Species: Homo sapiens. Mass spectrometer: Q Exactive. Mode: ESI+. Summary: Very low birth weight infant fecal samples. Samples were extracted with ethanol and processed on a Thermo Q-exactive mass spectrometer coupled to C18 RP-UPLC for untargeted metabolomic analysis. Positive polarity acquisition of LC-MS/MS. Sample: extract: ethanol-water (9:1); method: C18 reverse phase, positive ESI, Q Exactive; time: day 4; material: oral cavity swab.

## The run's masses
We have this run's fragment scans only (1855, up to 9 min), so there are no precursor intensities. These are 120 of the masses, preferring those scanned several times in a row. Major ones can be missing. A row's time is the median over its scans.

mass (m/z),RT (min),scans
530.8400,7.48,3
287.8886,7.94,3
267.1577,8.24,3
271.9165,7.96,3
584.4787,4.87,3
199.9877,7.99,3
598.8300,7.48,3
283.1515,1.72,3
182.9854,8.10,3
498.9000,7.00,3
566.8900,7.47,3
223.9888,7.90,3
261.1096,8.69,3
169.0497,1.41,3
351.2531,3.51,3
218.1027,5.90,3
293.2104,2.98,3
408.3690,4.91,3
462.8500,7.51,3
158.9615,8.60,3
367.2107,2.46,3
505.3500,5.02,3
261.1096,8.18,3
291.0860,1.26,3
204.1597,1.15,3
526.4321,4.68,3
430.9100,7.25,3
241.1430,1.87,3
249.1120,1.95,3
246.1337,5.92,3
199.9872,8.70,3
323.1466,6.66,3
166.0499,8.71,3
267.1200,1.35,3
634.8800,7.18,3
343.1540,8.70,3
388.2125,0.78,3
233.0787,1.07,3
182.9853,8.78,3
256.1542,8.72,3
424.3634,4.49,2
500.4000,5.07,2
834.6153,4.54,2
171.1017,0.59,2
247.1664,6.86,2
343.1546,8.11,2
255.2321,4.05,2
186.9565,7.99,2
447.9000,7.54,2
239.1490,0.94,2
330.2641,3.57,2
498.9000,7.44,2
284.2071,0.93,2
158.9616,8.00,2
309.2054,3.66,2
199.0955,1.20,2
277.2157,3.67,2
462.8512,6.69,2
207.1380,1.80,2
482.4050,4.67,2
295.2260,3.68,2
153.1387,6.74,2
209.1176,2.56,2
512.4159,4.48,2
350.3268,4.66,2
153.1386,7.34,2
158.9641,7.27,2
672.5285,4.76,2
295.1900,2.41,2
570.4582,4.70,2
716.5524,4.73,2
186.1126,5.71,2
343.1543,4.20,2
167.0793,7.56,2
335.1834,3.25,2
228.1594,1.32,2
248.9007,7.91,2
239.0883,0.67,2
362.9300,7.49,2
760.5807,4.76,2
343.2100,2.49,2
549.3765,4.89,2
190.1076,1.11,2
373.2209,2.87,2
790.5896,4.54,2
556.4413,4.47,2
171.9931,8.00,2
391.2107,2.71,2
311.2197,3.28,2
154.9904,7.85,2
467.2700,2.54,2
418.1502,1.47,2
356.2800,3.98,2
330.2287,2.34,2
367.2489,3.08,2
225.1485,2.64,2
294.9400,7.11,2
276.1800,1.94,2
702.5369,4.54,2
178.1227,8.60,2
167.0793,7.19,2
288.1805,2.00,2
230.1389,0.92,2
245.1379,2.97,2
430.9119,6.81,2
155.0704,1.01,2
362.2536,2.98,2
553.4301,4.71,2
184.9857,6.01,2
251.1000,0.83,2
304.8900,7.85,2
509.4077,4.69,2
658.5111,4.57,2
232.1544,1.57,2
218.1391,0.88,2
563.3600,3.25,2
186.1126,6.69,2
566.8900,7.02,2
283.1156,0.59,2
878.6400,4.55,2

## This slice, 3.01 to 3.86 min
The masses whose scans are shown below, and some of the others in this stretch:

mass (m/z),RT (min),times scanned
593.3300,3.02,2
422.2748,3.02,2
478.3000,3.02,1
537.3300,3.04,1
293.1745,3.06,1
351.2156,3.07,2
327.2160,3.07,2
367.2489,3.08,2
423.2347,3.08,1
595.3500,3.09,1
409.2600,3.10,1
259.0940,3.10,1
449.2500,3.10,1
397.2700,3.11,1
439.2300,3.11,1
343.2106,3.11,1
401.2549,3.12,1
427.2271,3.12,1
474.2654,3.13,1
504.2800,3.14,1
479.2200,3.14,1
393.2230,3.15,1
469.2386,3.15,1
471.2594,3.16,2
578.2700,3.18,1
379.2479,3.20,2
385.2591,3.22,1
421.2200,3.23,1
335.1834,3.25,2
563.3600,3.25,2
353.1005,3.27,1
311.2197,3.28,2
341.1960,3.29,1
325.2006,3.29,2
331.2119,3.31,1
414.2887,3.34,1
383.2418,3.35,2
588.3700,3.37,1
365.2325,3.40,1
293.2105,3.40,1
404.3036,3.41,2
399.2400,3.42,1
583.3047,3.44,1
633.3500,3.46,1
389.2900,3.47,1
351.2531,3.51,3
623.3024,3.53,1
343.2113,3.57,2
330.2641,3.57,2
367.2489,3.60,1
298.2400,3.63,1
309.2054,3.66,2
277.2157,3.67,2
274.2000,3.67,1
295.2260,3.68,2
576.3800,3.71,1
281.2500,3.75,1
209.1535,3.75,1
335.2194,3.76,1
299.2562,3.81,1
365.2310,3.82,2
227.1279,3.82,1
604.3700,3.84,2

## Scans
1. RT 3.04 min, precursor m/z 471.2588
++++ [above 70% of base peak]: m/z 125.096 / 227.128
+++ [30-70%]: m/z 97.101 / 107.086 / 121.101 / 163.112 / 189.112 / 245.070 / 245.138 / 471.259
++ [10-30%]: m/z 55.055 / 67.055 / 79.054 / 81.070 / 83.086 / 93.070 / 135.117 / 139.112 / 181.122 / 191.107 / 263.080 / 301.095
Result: Ion C24H39O9+, likely [M+H]+ of C24H38O9; structure open.
Annotated peaks:
  471.259 = C24H39O9+ precursor
  245.138 = C12H21O5+
  227.128 = C12H19O4+
  191.107 = C12H15O2+
  189.112 = C9H17O4+
  181.122 = C11H17O2+
  163.112 = C11H15O+
  139.112 = C9H15O+
  135.117 = C10H15+
  107.086 = C8H11+
  97.101 = C7H13+
  93.070 = C7H9+
  83.086 = C6H11+
  81.070 = C6H9+
  79.054 = C6H7+
  67.055 = C5H7+
  55.055 = C4H7+

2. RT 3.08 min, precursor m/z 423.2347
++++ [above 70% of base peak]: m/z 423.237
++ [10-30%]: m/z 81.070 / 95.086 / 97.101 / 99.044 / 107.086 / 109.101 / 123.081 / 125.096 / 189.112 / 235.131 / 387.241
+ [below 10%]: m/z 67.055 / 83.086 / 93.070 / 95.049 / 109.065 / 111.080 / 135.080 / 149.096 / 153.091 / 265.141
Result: Ion C21H36NaO7+, likely [M+Na]+ of C21H36O7; structure open. This scan alone may not settle the call.
Annotated peaks:
  423.237 = C21H36NaO7+ precursor
  265.141 = C13H22NaO4+ loss of C8H14O3
  235.131 = C12H20NaO3+ loss of C9H16O4
  189.112 = C9H17O4+
  153.091 = C9H13O2+
  149.096 = C10H13O+
  135.080 = C9H11O+
  111.080 = C7H11O+
  109.101 = C8H13+
  109.065 = C7H9O+
  107.086 = C8H11+
  99.044 = C5H7O2+
  97.101 = C7H13+
  95.086 = C7H11+
  95.049 = C6H7O+
  93.070 = C7H9+
  83.086 = C6H11+
  81.070 = C6H9+
  67.055 = C5H7+

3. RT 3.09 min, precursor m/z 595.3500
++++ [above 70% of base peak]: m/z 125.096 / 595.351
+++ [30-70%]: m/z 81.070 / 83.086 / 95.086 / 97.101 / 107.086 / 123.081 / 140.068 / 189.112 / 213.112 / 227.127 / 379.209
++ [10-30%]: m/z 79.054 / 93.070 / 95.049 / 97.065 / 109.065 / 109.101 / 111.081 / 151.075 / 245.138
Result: Small ions: 111.081 C7H11O+, 109.101 C8H13+, 107.086 C8H11+, 97.101 C7H13+, 97.065 C6H9O+, 95.086 C7H11+, 93.070 C7H9+, 83.086 C6H11+, 81.070 C6H9+, 79.054 C6H7+.

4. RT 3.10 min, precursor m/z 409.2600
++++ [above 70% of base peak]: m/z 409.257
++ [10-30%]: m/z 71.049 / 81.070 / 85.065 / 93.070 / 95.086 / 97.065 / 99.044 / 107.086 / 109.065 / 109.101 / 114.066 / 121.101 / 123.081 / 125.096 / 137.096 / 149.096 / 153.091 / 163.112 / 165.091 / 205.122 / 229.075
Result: Candidate ion formulas, none certain: C24H33N4O2+ 0.54; C23H37O6+ 0.40. Top candidate: [M+H]+ of C24H32N4O2. Assuming C24H33N4O2+: fragments: 205.122 C13H17O2+, 165.091 C10H13O2+, 163.112 C11H15O+, 153.091 C9H13O2+, 149.096 C10H13O+, 137.096 C9H13O+, 114.066 C4H8N3O+, 109.101 C8H13+, 109.065 C7H9O+, 107.086 C8H11+, 99.044 C5H7O2+, 97.065 C6H9O+, 95.086 C7H11+, 93.070 C7H9+, 85.065 C5H9O+, 81.070 C6H9+, 71.049 C4H7O+. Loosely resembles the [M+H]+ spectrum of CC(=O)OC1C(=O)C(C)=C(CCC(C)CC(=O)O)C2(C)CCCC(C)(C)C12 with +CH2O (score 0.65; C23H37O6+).

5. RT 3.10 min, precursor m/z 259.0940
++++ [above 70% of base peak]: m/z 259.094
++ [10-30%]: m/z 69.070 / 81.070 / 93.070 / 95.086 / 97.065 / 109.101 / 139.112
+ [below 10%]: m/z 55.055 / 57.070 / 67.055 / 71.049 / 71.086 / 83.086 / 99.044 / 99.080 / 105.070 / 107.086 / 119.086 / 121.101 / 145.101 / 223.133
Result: Ion C13H16NaO4+, likely [M+Na]+ of C13H16O4; structure open.
Annotated peaks:
  259.094 = C13H16NaO4+ precursor
  145.101 = C11H13+ loss of C2H3NaO4
  139.112 = C9H15O+ loss of C4HNaO3
  119.086 = C9H11+ loss of C4H5NaO4
  109.101 = C8H13+ loss of C5H3NaO4
  107.086 = C8H11+ loss of C5H5NaO4
  105.070 = C8H9+ loss of C5H7NaO4
  99.080 = C6H11O+ loss of C7H5NaO3
  99.044 = C5H7O2+ loss of C8H9NaO2
  97.065 = C6H9O+ loss of C7H7NaO3
  95.086 = C7H11+ loss of C6H5NaO4
  93.070 = C7H9+ loss of C6H7NaO4
  83.086 = C6H11+ loss of C7H5NaO4
  81.070 = C6H9+ loss of C7H7NaO4
  71.086 = C5H11+ loss of C8H5NaO4
  71.049 = C4H7O+ loss of C9H9NaO3
  69.070 = C5H9+ loss of C8H7NaO4
  67.055 = C5H7+ loss of C8H9NaO4
  57.070 = C4H9+
  55.055 = C4H7+

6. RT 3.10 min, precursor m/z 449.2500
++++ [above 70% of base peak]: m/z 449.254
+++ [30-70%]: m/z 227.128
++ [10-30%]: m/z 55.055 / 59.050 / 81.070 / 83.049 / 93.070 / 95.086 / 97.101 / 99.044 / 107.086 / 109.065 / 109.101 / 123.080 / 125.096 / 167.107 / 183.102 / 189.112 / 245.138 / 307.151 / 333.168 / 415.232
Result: Small ions: 109.101 C8H13+, 109.065 C7H9O+, 107.086 C8H11+, 99.044 C5H7O2+, 97.101 C7H13+, 95.086 C7H11+, 93.070 C7H9+, 83.049 C5H7O+, 81.070 C6H9+, 59.050 C3H7O+, 55.055 C4H7+. Candidate ion formulas, none certain: C20H37N2O9+ 0.38.

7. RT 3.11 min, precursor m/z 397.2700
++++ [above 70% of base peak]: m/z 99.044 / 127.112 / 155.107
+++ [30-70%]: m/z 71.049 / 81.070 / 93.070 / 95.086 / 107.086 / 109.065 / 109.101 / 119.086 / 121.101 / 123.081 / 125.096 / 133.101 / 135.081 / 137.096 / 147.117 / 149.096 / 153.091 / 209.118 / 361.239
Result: Small ions: 155.107 C9H15O2+, 147.117 C11H15+, 137.096 C9H13O+, 135.081 C9H11O+, 133.101 C10H13+, 127.112 C8H15O+, 119.086 C9H11+, 109.101 C8H13+, 109.065 C7H9O+, 107.086 C8H11+, 99.044 C5H7O2+, 95.086 C7H11+, 93.070 C7H9+, 81.070 C6H9+, 71.049 C4H7O+.

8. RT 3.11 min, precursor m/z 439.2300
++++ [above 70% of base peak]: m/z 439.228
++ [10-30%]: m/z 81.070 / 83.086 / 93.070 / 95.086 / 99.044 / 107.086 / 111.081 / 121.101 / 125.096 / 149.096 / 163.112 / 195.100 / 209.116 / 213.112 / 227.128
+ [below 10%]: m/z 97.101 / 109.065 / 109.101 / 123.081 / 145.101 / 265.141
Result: Ion C21H36NaO8+, likely [M+Na]+ of C21H36O8; structure open. This scan alone may not settle the call.
Annotated peaks:
  439.228 = C21H36NaO8+ precursor
  265.141 = C13H22NaO4+ loss of C8H14O4
  227.128 = C12H19O4+
  213.112 = C11H17O4+
  209.116 = C10H18NaO3+
  195.100 = C9H16NaO3+
  163.112 = C11H15O+
  149.096 = C10H13O+
  145.101 = C11H13+
  111.081 = C7H11O+
  109.101 = C8H13+
  109.065 = C7H9O+
  107.086 = C8H11+
  99.044 = C5H7O2+
  97.101 = C7H13+
  95.086 = C7H11+
  93.070 = C7H9+
  83.086 = C6H11+
  81.070 = C6H9+

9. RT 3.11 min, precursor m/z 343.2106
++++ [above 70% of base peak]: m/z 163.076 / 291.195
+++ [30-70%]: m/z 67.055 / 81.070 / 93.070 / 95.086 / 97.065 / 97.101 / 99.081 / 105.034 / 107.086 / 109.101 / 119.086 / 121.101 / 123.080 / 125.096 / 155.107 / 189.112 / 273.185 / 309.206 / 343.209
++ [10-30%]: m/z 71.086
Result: Ion C18H31O6+, likely [M+H]+ of C18H30O6; structure open.
Annotated peaks:
  343.209 = C18H31O6+ precursor
  189.112 = C9H17O4+ loss of C9H14O2
  163.076 = C10H11O2+
  155.107 = C9H15O2+ loss of C9H16O4
  119.086 = C9H11+
  109.101 = C8H13+
  107.086 = C8H11+
  105.034 = C7H5O+
  99.081 = C6H11O+
  97.101 = C7H13+
  97.065 = C6H9O+
  95.086 = C7H11+
  93.070 = C7H9+
  81.070 = C6H9+
  71.086 = C5H11+
  67.055 = C5H7+

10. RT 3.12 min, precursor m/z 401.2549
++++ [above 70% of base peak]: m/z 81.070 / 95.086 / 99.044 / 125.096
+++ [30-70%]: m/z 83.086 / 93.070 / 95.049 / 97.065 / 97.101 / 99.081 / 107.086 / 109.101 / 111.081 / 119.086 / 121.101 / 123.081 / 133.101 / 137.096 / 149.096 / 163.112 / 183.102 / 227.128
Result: Ion C21H37O7+, likely [M+H]+ of C21H36O7; structure open. This scan alone may not settle the call.
Annotated peaks:
  227.128 = C12H19O4+ loss of C9H18O3
  183.102 = C10H15O3+
  163.112 = C11H15O+
  149.096 = C10H13O+
  137.096 = C9H13O+
  133.101 = C10H13+
  119.086 = C9H11+
  111.081 = C7H11O+
  109.101 = C8H13+
  107.086 = C8H11+
  99.081 = C6H11O+
  99.044 = C5H7O2+
  97.101 = C7H13+
  97.065 = C6H9O+
  95.086 = C7H11+
  95.049 = C6H7O+
  93.070 = C7H9+
  83.086 = C6H11+
  81.070 = C6H9+

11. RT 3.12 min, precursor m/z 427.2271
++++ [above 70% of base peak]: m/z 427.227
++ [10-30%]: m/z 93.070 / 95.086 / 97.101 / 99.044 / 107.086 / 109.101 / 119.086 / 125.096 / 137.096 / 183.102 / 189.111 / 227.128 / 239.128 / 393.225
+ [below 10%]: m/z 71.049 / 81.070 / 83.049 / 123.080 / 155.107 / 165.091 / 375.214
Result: Small ions: 155.107 C9H15O2+, 137.096 C9H13O+, 119.086 C9H11+, 109.101 C8H13+, 107.086 C8H11+, 97.101 C7H13+, 95.086 C7H11+, 93.070 C7H9+, 83.049 C5H7O+, 81.070 C6H9+, 71.049 C4H7O+.

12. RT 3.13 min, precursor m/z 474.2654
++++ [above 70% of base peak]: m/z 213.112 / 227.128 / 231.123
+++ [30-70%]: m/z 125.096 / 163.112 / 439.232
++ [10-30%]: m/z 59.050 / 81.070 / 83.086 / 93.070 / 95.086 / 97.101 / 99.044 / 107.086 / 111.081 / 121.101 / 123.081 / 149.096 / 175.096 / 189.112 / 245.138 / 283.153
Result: Small ions: 163.112 C11H15O+, 149.096 C10H13O+, 111.081 C7H11O+, 107.086 C8H11+, 99.044 C5H7O2+, 97.101 C7H13+, 95.086 C7H11+, 93.070 C7H9+, 83.086 C6H11+, 81.070 C6H9+, 59.050 C3H7O+.

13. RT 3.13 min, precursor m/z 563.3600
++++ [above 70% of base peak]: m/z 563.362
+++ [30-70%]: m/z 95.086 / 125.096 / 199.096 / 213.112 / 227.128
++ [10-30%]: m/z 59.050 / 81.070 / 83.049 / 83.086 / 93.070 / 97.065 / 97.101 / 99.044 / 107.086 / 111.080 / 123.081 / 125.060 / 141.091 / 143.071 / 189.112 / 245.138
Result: Small ions: 143.071 C7H11O3+, 141.091 C8H13O2+, 125.060 C7H9O2+, 107.086 C8H11+, 99.044 C5H7O2+, 97.101 C7H13+, 97.065 C6H9O+, 95.086 C7H11+, 93.070 C7H9+, 83.086 C6H11+, 83.049 C5H7O+, 81.070 C6H9+, 59.050 C3H7O+. Candidate ion formulas, none certain: C32H51O8+ 0.23.

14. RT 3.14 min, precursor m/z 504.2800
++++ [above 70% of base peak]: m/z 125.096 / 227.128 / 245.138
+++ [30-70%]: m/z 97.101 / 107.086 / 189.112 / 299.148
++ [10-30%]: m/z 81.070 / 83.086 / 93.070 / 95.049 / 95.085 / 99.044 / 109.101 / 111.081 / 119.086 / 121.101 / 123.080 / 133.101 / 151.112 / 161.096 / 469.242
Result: Losses from the precursor: H2O + NH3 to 469.242. Candidate ion formulas, none certain: C24H42NO10+ 0.79. Top candidate: [M+NH4]+ of C24H38O10. Assuming C24H42NO10+: assigned product ions: 469.242 C24H37O9+, 299.148 C15H23O6+, 245.138 C12H21O5+, 227.128 C12H19O4+, 189.112 C9H17O4+, 161.096 C11H13O+, 151.112 C10H15O+, 133.101 C10H13+, 119.086 C9H11+, 111.081 C7H11O+, 109.101 C8H13+, 107.086 C8H11+, 99.044 C5H7O2+, 97.101 C7H13+, 95.085 C7H11+, 95.049 C6H7O+, 93.070 C7H9+, 83.086 C6H11+, 81.070 C6H9+.

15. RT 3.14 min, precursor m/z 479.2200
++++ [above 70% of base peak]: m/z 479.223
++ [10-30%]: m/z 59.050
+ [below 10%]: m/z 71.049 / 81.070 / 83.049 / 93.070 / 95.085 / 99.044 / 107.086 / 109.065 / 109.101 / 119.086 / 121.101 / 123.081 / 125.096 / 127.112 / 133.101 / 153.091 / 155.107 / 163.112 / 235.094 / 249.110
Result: Small ions: 133.101 C10H13+, 127.112 C8H15O+, 119.086 C9H11+, 109.101 C8H13+, 109.065 C7H9O+, 107.086 C8H11+, 99.044 C5H7O2+, 95.085 C7H11+, 93.070 C7H9+, 83.049 C5H7O+, 81.070 C6H9+, 71.049 C4H7O+, 59.050 C3H7O+.

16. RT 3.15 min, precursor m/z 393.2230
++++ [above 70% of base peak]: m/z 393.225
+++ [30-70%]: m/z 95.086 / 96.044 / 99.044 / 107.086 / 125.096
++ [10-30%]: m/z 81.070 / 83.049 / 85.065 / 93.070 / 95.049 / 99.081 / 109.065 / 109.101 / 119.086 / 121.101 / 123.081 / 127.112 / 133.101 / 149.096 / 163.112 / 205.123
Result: Ion C20H34NaO6+, likely [M+Na]+ of C20H34O6; structure open.
Annotated peaks:
  393.225 = C20H34NaO6+ precursor
  205.123 = C13H17O2+
  163.112 = C11H15O+
  149.096 = C10H13O+
  133.101 = C10H13+
  127.112 = C8H15O+
  119.086 = C9H11+
  109.101 = C8H13+
  109.065 = C7H9O+
  107.086 = C8H11+
  99.081 = C6H11O+
  99.044 = C5H7O2+
  95.086 = C7H11+
  95.049 = C6H7O+
  93.070 = C7H9+
  85.065 = C5H9O+
  83.049 = C5H7O+
  81.070 = C6H9+

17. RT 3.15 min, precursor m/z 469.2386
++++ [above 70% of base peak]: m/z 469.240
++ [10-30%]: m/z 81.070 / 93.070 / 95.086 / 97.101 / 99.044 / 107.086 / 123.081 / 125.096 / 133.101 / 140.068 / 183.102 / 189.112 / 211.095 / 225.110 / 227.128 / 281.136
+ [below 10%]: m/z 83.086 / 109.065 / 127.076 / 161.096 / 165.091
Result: Ion formula probably C22H38NaO9+.
Annotated peaks:
  469.240 = C22H38NaO9+ precursor
  281.136 = C13H22NaO5+ loss of C9H16O4
  227.128 = C12H19O4+
  225.110 = C10H18NaO4+
  211.095 = C9H16NaO4+
  189.112 = C9H17O4+
  183.102 = C10H15O3+
  165.091 = C10H13O2+
  161.096 = C11H13O+
  133.101 = C10H13+
  127.076 = C7H11O2+
  109.065 = C7H9O+
  107.086 = C8H11+
  99.044 = C5H7O2+
  97.101 = C7H13+
  95.086 = C7H11+
  93.070 = C7H9+
  83.086 = C6H11+
  81.070 = C6H9+

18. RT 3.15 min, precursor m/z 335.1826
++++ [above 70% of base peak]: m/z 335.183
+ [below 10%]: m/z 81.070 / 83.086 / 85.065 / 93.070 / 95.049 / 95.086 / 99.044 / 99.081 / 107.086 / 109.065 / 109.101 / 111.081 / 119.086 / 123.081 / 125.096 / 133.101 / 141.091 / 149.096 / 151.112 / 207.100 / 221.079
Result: Ion C17H28NaO5+, likely [M+Na]+ of C17H28O5; structure open. This scan alone may not settle the call.
Annotated peaks:
  335.183 = C17H28NaO5+ precursor
  221.079 = C10H14NaO4+ loss of C7H14O
  207.100 = C10H16NaO3+ loss of C7H12O2
  151.112 = C10H15O+ loss of C7H13NaO4
  149.096 = C10H13O+ loss of C7H15NaO4
  141.091 = C8H13O2+ loss of C9H15NaO3
  133.101 = C10H13+
  119.086 = C9H11+
  111.081 = C7H11O+
  109.101 = C8H13+
  109.065 = C7H9O+
  107.086 = C8H11+
  99.081 = C6H11O+
  99.044 = C5H7O2+
  95.086 = C7H11+
  95.049 = C6H7O+
  93.070 = C7H9+
  85.065 = C5H9O+
  83.086 = C6H11+
  81.070 = C6H9+

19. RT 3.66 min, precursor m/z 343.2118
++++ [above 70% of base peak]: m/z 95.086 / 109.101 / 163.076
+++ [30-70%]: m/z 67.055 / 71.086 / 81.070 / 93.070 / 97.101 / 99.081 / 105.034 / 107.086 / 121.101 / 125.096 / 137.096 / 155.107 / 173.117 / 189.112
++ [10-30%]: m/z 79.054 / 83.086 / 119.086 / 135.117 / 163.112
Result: Ion C18H31O6+, likely [M+H]+ of C18H30O6; structure open.
Annotated peaks:
  189.112 = C9H17O4+ loss of C9H14O2
  173.117 = C9H17O3+ loss of C9H14O3
  163.112 = C11H15O+ loss of C7H16O5
  163.076 = C10H11O2+
  155.107 = C9H15O2+ loss of C9H16O4
  137.096 = C9H13O+
  135.117 = C10H15+
  119.086 = C9H11+
  109.101 = C8H13+
  107.086 = C8H11+
  105.034 = C7H5O+
  99.081 = C6H11O+
  97.101 = C7H13+
  95.086 = C7H11+
  93.070 = C7H9+
  83.086 = C6H11+
  81.070 = C6H9+
  79.054 = C6H7+
  71.086 = C5H11+
  67.055 = C5H7+

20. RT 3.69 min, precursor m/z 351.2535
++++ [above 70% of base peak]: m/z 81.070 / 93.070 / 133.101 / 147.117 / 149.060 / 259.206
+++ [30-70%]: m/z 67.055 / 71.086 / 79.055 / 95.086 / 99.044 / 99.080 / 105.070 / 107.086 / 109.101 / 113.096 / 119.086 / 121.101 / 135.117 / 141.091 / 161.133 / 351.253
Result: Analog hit: Grindelic acid | CC1=CCC2C(C)(C)CCCC2(C)C12CCC(C)(CC(=O)O)O2 | [M+H]+ | delta +30.0106 | +CH2O. 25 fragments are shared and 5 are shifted. That gives C21H34O4 ([M+H]+). The link is tentative.
Annotated peaks:
  351.253 = C21H35O4+ precursor
  161.133 = C12H17+ loss of C9H18O4
  147.117 = C11H15+
  141.091 = C8H13O2+
  135.117 = C10H15+
  133.101 = C10H13+
  119.086 = C9H11+
  113.096 = C7H13O+
  109.101 = C8H13+
  107.086 = C8H11+
  105.070 = C8H9+
  99.080 = C6H11O+
  99.044 = C5H7O2+
  95.086 = C7H11+
  93.070 = C7H9+
  81.070 = C6H9+
  79.055 = C6H7+
  67.055 = C5H7+

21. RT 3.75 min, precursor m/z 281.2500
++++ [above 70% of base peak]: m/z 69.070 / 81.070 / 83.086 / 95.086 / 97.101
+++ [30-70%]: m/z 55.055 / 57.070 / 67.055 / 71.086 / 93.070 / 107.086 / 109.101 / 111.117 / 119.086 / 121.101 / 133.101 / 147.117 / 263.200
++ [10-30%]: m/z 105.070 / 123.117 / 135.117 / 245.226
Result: Small ions: 81.070 C6H9+, 71.086 C5H11+, 69.070 C5H9+, 67.055 C5H7+, 57.070 C4H9+, 55.055 C4H7+.

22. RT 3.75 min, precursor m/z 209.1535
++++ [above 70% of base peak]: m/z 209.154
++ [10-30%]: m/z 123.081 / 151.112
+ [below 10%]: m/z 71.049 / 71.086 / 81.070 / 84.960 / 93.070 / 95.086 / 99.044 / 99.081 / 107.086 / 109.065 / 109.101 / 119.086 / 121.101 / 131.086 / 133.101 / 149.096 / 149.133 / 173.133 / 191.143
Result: Composition C13H21O2+; not identified further.
Annotated peaks:
  209.154 = C13H21O2+ precursor
  191.143 = C13H19O+ loss of H2O
  173.133 = C13H17+ loss of 2 H2O
  151.112 = C10H15O+ loss of C3H6O
  149.133 = C11H17+ loss of C2H4O2
  149.096 = C10H13O+ loss of C3H8O
  133.101 = C10H13+ loss of C3H8O2
  131.086 = C10H11+
  119.086 = C9H11+ loss of C4H10O2
  109.101 = C8H13+ loss of C5H8O2
  109.065 = C7H9O+ loss of C6H12O
  107.086 = C8H11+ loss of C5H10O2
  99.081 = C6H11O+ loss of C7H10O
  99.044 = C5H7O2+ loss of C8H14
  95.086 = C7H11+ loss of C6H10O2
  93.070 = C7H9+ loss of C6H12O2
  81.070 = C6H9+ loss of C7H12O2
  71.086 = C5H11+ loss of C8H10O2
  71.049 = C4H7O+ loss of C9H14O

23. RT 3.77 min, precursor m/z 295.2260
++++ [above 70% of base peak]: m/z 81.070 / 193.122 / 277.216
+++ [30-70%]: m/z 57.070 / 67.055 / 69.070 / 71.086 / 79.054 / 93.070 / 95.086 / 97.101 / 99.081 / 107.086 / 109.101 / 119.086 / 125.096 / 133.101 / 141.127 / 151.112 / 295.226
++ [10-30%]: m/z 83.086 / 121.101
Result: Composition C18H31O3+; not identified further.
Annotated peaks:
  295.226 = C18H31O3+ precursor
  277.216 = C18H29O2+ loss of H2O
  193.122 = C12H17O2+ loss of C6H14O
  151.112 = C10H15O+ loss of C8H16O2
  141.127 = C9H17O+ loss of C9H14O2
  133.101 = C10H13+ loss of C8H18O3
  119.086 = C9H11+ loss of C9H20O3
  109.101 = C8H13+ loss of C10H18O3
  107.086 = C8H11+ loss of C10H20O3
  99.081 = C6H11O+ loss of C12H20O2
  97.101 = C7H13+ loss of C11H18O3
  95.086 = C7H11+
  93.070 = C7H9+
  83.086 = C6H11+
  81.070 = C6H9+
  79.054 = C6H7+
  71.086 = C5H11+
  69.070 = C5H9+
  67.055 = C5H7+
  57.070 = C4H9+

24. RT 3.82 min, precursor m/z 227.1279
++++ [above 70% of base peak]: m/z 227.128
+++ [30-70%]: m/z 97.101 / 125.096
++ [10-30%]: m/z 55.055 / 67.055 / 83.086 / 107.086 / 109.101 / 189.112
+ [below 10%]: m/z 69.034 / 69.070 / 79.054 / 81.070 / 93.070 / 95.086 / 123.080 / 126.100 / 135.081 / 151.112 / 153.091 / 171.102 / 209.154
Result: Composition C12H19O4+; not identified further. May be an in-source fragment.
Annotated peaks:
  227.128 = C12H19O4+ precursor
  189.112 = C9H17O4+ loss of C3H2
  171.102 = C9H15O3+ loss of C3H4O
  153.091 = C9H13O2+ loss of C3H6O2
  151.112 = C10H15O+ loss of C2H4O3
  135.081 = C9H11O+ loss of C3H8O3
  109.101 = C8H13+ loss of C4H6O4
  107.086 = C8H11+ loss of C4H8O4
  97.101 = C7H13+ loss of C5H6O4
  95.086 = C7H11+ loss of C5H8O4
  93.070 = C7H9+ loss of C5H10O4
  83.086 = C6H11+ loss of C6H8O4
  81.070 = C6H9+ loss of C6H10O4
  79.054 = C6H7+ loss of C6H12O4
  69.070 = C5H9+ loss of C7H10O4
  69.034 = C4H5O+ loss of C8H14O3
  67.055 = C5H7+ loss of C7H12O4
  55.055 = C4H7+ loss of C8H12O4

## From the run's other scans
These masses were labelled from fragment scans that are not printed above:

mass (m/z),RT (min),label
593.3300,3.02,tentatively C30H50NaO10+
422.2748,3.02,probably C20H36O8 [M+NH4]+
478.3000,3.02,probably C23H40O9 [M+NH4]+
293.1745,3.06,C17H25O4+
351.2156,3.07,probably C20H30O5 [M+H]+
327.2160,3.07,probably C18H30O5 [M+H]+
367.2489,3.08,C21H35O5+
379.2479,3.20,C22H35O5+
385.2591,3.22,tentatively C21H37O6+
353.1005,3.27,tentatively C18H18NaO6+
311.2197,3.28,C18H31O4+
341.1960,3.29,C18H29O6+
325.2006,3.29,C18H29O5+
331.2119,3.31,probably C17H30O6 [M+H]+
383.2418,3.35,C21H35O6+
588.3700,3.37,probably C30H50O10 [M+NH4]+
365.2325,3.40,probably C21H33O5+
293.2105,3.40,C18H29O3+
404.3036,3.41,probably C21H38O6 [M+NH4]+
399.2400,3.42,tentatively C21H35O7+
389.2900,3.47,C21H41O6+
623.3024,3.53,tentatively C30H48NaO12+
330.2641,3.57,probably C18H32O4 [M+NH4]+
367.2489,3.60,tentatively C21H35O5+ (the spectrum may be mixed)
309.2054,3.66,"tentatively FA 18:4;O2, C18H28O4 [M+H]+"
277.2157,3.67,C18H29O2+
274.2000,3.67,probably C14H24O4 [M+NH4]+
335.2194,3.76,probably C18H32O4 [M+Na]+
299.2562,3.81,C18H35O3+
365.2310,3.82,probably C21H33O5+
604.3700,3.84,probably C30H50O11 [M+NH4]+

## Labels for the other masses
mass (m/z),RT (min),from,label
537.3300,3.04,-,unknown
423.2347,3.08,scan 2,probably C21H36O7 [M+Na]+
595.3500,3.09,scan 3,unknown
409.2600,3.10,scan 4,unknown
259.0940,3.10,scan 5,probably C13H16O4 [M+Na]+
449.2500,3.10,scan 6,unknown
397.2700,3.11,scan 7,unknown
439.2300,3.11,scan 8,probably C21H36O8 [M+Na]+
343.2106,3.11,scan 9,probably C18H30O6 [M+H]+
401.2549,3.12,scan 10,probably C21H36O7 [M+H]+
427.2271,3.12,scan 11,unknown
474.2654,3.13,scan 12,unknown
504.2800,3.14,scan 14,unknown
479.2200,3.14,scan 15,unknown
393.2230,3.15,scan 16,probably C20H34O6 [M+Na]+
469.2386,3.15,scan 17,tentatively C22H38NaO9+
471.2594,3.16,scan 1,probably C24H38O9 [M+H]+
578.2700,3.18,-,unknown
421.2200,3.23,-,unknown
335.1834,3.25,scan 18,probably C17H28O5 [M+Na]+
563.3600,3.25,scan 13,unknown
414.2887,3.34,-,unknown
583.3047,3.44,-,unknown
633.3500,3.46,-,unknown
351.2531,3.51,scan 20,probably C21H34O4 [M+H]+
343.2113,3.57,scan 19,probably C18H30O6 [M+H]+
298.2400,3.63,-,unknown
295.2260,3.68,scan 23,C18H31O3+
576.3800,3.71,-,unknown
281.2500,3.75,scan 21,unknown
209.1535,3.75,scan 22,C13H21O2+
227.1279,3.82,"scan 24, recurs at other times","C12H19O4+ (perhaps background, or a peak's tail)"